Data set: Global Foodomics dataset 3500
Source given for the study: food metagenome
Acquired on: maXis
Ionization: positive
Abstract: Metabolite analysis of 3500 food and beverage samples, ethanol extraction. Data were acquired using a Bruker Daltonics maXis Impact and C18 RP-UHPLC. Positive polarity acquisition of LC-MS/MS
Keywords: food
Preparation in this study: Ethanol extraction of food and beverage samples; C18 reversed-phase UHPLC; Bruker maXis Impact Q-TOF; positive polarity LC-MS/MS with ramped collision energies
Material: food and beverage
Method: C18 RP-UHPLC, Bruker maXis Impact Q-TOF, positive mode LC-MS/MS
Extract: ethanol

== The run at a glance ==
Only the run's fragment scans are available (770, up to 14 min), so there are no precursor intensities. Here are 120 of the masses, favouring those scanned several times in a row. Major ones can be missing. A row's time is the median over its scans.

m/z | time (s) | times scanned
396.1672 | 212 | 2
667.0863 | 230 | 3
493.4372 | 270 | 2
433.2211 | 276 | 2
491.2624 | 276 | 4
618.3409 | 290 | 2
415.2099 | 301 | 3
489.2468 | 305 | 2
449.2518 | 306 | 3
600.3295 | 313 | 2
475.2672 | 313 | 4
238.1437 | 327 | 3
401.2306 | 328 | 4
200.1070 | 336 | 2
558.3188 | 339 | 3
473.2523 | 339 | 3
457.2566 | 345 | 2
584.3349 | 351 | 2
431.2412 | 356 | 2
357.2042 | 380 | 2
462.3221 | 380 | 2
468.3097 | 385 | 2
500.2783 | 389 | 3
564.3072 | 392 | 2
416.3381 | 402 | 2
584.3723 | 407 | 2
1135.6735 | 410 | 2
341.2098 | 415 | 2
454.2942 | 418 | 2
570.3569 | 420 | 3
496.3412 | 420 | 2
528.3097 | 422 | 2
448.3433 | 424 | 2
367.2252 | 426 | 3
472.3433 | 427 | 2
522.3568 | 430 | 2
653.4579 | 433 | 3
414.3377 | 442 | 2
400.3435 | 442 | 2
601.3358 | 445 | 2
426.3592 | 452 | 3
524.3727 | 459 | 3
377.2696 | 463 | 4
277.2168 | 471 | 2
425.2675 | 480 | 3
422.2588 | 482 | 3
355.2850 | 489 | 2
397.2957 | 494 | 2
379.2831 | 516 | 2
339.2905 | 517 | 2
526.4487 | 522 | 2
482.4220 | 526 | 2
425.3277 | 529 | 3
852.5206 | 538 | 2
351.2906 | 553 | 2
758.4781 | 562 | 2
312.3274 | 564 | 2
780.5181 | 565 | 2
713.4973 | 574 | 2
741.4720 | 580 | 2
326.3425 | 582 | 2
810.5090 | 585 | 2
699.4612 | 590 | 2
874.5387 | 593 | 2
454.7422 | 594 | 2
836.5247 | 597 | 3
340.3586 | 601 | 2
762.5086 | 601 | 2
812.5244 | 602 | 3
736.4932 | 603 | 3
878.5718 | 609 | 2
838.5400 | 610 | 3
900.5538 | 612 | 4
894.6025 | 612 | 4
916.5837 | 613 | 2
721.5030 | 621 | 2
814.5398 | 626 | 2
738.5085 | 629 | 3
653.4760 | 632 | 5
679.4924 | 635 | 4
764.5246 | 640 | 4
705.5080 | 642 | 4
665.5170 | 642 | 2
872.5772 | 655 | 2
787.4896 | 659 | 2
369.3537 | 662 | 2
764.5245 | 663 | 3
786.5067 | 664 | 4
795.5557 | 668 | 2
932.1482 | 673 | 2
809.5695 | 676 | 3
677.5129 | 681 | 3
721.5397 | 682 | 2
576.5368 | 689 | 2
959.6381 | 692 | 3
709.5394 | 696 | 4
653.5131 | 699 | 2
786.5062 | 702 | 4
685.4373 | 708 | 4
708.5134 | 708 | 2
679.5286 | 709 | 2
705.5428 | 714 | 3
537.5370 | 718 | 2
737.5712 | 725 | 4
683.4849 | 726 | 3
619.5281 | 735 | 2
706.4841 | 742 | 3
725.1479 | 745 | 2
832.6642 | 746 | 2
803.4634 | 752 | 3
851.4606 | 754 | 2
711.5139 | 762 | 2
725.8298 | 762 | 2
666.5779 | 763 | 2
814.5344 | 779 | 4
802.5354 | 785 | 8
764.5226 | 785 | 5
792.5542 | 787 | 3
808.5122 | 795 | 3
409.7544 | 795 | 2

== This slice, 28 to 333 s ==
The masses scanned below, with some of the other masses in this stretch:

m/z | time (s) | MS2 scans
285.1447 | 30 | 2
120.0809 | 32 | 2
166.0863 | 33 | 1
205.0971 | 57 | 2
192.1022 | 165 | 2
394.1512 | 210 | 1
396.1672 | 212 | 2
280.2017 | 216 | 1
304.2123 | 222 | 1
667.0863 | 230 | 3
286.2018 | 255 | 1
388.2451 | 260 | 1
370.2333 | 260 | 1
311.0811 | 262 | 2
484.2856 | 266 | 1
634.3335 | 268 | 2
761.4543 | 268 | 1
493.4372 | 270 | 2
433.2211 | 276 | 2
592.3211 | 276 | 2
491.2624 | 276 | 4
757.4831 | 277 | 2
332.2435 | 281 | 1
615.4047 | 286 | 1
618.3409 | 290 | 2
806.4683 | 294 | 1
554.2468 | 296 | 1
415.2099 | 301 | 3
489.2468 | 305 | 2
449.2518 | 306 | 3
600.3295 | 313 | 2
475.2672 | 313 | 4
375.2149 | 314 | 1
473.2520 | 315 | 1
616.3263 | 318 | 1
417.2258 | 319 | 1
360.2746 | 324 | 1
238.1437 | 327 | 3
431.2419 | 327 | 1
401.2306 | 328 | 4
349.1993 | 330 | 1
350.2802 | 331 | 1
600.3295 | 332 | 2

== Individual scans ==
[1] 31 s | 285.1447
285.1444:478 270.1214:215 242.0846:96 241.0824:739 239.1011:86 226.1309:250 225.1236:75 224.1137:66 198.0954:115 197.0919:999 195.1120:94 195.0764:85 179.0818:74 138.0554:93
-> C13H20N2O5, [M+H]+: Palythene or an isomer (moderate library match). CC=CNC1=C(OC)C(=NCC(=O)O)CC(O)(CO)C1 Could also be CCC=NC1=C(OC)C(=NCC(=O)O)CC(O)(CO)C1. Class: Organic acids and derivatives / Carboxylic acids and derivatives.
Fragment ions:
m/z 138.0554 C7H8NO2+
m/z 179.0818 C9H11N2O2+
m/z 197.0919 C9H13N2O3+
m/z 226.1309 C11H18N2O3+•
m/z 241.0824 C10H13N2O5+
m/z 270.1214 C12H18N2O5+•
m/z 285.1444 precursor

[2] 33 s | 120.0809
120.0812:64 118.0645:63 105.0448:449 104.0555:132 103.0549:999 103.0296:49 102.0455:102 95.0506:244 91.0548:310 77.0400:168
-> The ion is C8H10N+. This scan alone may not settle the call. Confidence 0.98.
Fragment ions:
m/z 91.0548 C7H7+
m/z 103.0549 C8H7+
m/z 120.0812 precursor

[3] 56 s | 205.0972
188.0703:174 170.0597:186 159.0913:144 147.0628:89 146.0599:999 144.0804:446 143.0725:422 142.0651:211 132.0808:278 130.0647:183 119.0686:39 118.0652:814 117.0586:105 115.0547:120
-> Tryptophan, C11H12N2O2, [M+H]+, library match (level 2). SMILES NC(Cc1c[nH]c2ccccc12)C(=O)O. (Organoheterocyclic compounds > Indoles and derivatives).
Fragment ions:
m/z 115.0547 C9H7+
m/z 118.0652 C8H8N+ (*c1c[nH]c2ccccc12)
m/z 130.0647 C9H8N+ indolylmethyl (quinolinium)
m/z 132.0808 C9H10N+ (*Cc1c[nH]c2ccccc12)
m/z 142.0651 C10H8N+
m/z 143.0725 C10H9N+•
m/z 144.0804 C10H10N+
m/z 146.0599 C9H8NO+
m/z 159.0913 C10H11N2+ tryptophan immonium
m/z 170.0597 C11H8NO+
m/z 188.0703 C11H10NO2+

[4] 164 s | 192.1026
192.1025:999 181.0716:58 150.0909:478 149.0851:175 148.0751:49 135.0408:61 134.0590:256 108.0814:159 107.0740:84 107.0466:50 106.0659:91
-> The ion is C11H14NO2+. This scan alone may not settle the call. Confidence 0.95.
Fragment ions:
m/z 106.0659 C7H8N+
m/z 107.0740 C7H9N+•
m/z 108.0814 C7H10N+
m/z 148.0751 C9H10NO+
m/z 150.0909 C9H12NO+
m/z 192.1025 precursor

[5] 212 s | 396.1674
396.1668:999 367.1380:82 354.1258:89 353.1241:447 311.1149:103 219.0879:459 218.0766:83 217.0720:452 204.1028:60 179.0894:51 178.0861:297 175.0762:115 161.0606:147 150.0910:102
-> C20H22N5O4+; most likely C20H21N5O4 as [M+H]+. No structure assigned. Confidence 0.87.
Fragment ions:
m/z 150.0910 C9H12NO+
m/z 161.0606 C10H9O2+
m/z 175.0762 C11H11O2+
m/z 178.0861 C10H12NO2+
m/z 204.1028 C12H14NO2+
m/z 217.0720 C10H9N4O2+
m/z 219.0879 C10H11N4O2+
m/z 311.1149 C16H15N4O3+
m/z 353.1241 C18H17N4O4+
m/z 396.1668 precursor

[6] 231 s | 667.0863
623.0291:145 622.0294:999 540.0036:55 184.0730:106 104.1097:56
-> Ion C19H20FN8O18+; neutral C19H19FN8O18, RDBE 14; structure open.
Fragment ions:
m/z 622.0294 C17H13FN7O18+
m/z 623.0291 C16H12FN8O18+

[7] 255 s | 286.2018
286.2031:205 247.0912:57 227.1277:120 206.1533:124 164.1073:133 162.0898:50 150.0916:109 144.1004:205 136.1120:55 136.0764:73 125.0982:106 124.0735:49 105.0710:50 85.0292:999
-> The ion is C15H28NO4+. Confidence 0.98. Class: Fatty Acyls. This scan alone may not settle the call.
Fragment ions:
m/z 85.0292 C4H5O2+
m/z 105.0710 C8H9+
m/z 136.0764 C8H10NO+
m/z 136.1120 C9H14N+
m/z 150.0916 C9H12NO+
m/z 227.1277 C12H19O4+
m/z 286.2031 precursor

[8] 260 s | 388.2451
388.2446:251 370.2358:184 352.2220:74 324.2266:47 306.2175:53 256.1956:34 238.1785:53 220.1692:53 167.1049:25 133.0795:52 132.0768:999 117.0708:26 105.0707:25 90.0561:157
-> Ion formula probably C18H34N3O6+. This scan alone may not settle the call. Confidence 0.65.
Fragment ions:
m/z 90.0561 C3H8NO2+
m/z 132.0768 C4H10N3O2+
m/z 220.1692 C14H22NO+
m/z 306.2175 C17H28N3O2+
m/z 370.2358 C18H32N3O5+
m/z 388.2446 precursor

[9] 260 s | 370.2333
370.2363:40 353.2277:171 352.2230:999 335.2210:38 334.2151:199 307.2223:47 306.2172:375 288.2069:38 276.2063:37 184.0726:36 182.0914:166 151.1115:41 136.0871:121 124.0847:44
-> Formula candidates: C18H32N3O5+, score 0.38. Losses from the precursor: H2O to 352.2230, CH2O2 + H2O to 306.2172. By mass alone: 136.0871 C7H10N3+.

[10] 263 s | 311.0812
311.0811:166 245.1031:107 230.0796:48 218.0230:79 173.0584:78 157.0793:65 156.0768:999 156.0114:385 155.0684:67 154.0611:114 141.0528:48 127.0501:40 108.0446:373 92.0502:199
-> Likely Sulfadimethoxine, COc1cc(NS(=O)(=O)c2ccc(N)cc2)nc(OC)n1 (C12H14N4O4S, [M+H]+). Confidence 0.79. Class: Benzene and substituted derivatives.
Fragment ions:
m/z 92.0502 C6H6N+ (*c1ccc(N)cc1)
m/z 108.0446 C6H6NO+
m/z 154.0611 C6H8N3O2+ (*Nc1cc(OC)nc(OC)n1)
m/z 156.0114 C6H6NO2S+ (*S(=O)(=O)c1ccc(N)cc1)
m/z 156.0768 C6H10N3O2+ (*Nc1cc(OC)nc(OC)n1)
m/z 218.0230 C6H8N3O4S+ (*S(=O)(=O)Nc1cc(OC)nc(OC)n1)
m/z 245.1031 C12H13N4O2+
m/z 311.0811 precursor
Candidates for C12H14N4O4S [M+H]+, with the chance of each:
Sulfadimethoxine, COc1cc(NS(=O)(=O)c2ccc(N)cc2)nc(OC)n1, p=79%
sulphamoprine, COc1cc(OC)nc(NS(=O)(=O)c2ccc(N)cc2)n1, p=9%
Sulfadoxine, COc1ncnc(NS(=O)(=O)c2ccc(N)cc2)c1OC, p=5%
other, p=7%

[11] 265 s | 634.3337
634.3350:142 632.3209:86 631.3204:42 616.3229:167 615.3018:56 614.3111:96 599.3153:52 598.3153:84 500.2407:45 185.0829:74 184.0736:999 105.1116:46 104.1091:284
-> Formula candidates: C38H46F2NO5+, score 0.84; C32H48N3O10+, score 0.16. Under C38H46F2NO5+: peaks explained: 616.3229 C38H44F2NO4+, 598.3153 C38H42F2NO3+, 185.0829 C6H14FO5+. Losses from the precursor: H2O to 616.3229.

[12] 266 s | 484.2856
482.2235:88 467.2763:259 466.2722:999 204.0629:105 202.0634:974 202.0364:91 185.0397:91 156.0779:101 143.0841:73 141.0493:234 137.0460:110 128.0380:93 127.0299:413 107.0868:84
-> By mass alone: 137.0460 C5H5N4O+.

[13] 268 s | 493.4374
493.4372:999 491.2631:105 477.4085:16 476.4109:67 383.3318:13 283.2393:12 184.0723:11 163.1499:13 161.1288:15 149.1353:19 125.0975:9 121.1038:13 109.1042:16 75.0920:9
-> Ion formula probably C30H57N2O3+.

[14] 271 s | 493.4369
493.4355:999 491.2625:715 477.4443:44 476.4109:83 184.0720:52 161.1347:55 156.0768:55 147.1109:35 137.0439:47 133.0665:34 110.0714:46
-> Losses from the precursor: NH3 to 476.4109. By mass alone: 156.0768 C6H10N3O2+, 110.0714 C5H8N3+.

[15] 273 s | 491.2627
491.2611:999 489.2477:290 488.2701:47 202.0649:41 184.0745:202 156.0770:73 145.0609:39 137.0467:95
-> Formula candidates: C23H35N6O6+, score 0.09. By mass alone: 156.0770 C6H10N3O2+, 145.0609 C5H9N2O3+.

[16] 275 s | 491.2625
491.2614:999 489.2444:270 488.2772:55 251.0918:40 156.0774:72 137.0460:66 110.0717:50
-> By mass alone: 156.0774 C6H10N3O2+, 137.0460 C5H5N4O+, 110.0717 C5H8N3+. Often a marker: 110.0717 (histidine immonium); isomers are possible.

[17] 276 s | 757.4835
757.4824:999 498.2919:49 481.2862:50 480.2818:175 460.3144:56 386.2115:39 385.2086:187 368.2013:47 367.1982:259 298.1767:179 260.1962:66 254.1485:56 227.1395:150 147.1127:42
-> By mass alone: 147.1127 C6H15N2O2+.

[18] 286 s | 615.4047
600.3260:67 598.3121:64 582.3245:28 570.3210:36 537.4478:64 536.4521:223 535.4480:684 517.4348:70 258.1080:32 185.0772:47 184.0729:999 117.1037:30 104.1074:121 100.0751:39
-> Losses from the precursor: SO3 to 535.4480. By mass alone: 104.1074 C5H14NO+.

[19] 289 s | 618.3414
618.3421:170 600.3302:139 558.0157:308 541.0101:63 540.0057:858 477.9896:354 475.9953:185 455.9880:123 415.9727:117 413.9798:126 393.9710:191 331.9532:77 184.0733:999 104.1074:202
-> Probably PC 22:4;O2, C30H52NO10P, as [M+H]+. Much of the strong signal is not assigned to this ion.

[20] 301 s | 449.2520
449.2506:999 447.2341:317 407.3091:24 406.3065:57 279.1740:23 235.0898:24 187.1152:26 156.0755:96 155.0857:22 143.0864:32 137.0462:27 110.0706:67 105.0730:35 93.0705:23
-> Ion formula probably C23H38NaO7+. This scan alone may not settle the call.

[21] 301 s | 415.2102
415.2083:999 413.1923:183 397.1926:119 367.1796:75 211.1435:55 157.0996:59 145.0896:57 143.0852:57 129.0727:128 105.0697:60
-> Ion formula probably C22H32NaO6+.

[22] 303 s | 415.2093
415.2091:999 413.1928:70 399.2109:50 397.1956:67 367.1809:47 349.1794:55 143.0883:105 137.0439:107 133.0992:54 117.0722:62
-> Ion formula probably C22H32NaO6+.

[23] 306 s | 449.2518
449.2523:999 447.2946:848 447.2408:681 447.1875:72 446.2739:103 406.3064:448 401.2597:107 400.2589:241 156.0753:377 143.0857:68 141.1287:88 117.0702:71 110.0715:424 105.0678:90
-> Ion formula probably C23H38NaO7+. This scan alone may not settle the call.

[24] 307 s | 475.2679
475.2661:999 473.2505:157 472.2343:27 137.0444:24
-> Ion formula probably C25H40NaO7+.

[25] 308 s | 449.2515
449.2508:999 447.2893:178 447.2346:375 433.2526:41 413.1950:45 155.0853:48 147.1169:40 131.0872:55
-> Ion formula probably C23H38NaO7+. This scan alone may not settle the call.

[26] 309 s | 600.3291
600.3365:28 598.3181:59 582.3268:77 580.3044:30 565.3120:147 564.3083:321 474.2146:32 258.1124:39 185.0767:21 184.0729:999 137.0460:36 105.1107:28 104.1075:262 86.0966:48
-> Probably PC 22:5;O, C30H50NO9P, as [M+H]+. Confidence 0.78.
Fragment ions:
m/z 86.0966 C5H12N+
m/z 104.1075 C5H14NO+
m/z 564.3083 C30H47NO7P+
m/z 600.3365 precursor

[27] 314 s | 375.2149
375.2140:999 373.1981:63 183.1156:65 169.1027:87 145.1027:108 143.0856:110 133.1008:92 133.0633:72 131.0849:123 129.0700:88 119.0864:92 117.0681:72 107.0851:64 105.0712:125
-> The ion is C20H32NaO5+. Confidence 0.94.
Fragment ions:
m/z 105.0712 C8H9+
m/z 107.0851 C8H11+
m/z 119.0864 C9H11+
m/z 129.0700 C10H9+
m/z 133.0633 C7H10NaO+
m/z 133.1008 C10H13+
m/z 143.0856 C11H11+
m/z 375.2140 precursor

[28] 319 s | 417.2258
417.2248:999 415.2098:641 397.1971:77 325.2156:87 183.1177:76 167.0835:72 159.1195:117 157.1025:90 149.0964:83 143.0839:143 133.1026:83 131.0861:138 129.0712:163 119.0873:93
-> Ion formula probably C22H34NaO6+.

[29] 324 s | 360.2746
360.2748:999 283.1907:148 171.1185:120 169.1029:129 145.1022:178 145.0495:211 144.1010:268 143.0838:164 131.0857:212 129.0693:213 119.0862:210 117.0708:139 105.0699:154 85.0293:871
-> Fragments are those of a acylcarnitine. Mass fits CAR 12:0;O, C19H37NO5, as [M+H]+. Only the carbons, unsaturation and extra oxygens of the chain are known.
Fragment ions:
m/z 85.0293 C4H5O2+
m/z 105.0699 C8H9+
m/z 117.0708 C9H9+
m/z 119.0862 C9H11+
m/z 129.0693 C10H9+
m/z 131.0857 C10H11+
m/z 145.0495 C6H9O4+
m/z 145.1022 C11H13+
m/z 283.1907 C16H27O4+
m/z 360.2748 precursor

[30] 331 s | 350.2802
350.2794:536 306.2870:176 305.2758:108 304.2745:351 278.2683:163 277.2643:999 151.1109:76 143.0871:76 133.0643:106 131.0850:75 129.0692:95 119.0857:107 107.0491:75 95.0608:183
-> C20H36N3O2+; most likely C20H35N3O2 as [M+H]+. No structure assigned. Confidence 0.91.
Fragment ions:
m/z 95.0608 C5H7N2+
m/z 107.0491 C7H7O+
m/z 119.0857 C9H11+
m/z 129.0692 C10H9+
m/z 131.0850 C10H11+
m/z 133.0643 C9H9O+
m/z 277.2643 C18H33N2+
m/z 304.2745 C19H34N3+
m/z 350.2794 precursor

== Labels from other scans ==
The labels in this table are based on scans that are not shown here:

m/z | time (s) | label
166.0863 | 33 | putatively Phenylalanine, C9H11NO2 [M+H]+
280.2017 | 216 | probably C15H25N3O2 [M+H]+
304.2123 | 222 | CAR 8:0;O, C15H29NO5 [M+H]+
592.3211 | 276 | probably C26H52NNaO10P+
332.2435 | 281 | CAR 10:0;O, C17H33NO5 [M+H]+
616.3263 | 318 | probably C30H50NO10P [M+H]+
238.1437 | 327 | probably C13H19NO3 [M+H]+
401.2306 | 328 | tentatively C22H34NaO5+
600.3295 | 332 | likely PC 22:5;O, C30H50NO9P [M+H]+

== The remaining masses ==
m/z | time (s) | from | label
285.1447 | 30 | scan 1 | tentatively Palythene or an isomer, C13H20N2O5 [M+H]+
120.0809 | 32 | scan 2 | probably C8H10N+
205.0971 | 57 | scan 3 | putatively Tryptophan, C11H12N2O2 [M+H]+
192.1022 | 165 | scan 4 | probably C11H14NO2+
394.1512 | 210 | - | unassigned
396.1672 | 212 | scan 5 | probably C20H21N5O4 [M+H]+
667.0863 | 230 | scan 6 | C19H20FN8O18+
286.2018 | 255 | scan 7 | probably C15H28NO4+
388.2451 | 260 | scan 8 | tentatively C18H34N3O6+
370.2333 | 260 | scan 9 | unassigned
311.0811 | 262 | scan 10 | likely Sulfadimethoxine, C12H14N4O4S [M+H]+, often an added standard
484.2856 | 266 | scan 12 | unassigned
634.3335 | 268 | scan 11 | unassigned
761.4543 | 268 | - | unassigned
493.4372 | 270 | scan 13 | tentatively C30H57N2O3+
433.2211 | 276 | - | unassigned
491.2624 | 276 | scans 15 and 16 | unassigned
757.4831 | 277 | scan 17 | unassigned
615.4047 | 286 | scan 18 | unassigned
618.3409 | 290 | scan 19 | likely PC 22:4;O2, C30H52NO10P [M+H]+ (the spectrum may be mixed)
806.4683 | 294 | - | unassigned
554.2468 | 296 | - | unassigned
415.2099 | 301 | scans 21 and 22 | tentatively C22H32NaO6+
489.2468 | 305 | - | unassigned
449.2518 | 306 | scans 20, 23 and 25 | tentatively C23H38NaO7+
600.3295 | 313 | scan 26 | likely PC 22:5;O, C30H50NO9P [M+H]+
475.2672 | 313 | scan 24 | tentatively C25H40NaO7+
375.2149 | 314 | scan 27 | C20H32NaO5+
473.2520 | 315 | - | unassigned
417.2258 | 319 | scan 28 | tentatively C22H34NaO6+
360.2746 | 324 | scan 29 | CAR 12:0;O, C19H37NO5 [M+H]+
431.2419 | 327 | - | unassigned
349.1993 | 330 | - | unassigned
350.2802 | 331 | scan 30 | probably C20H35N3O2 [M+H]+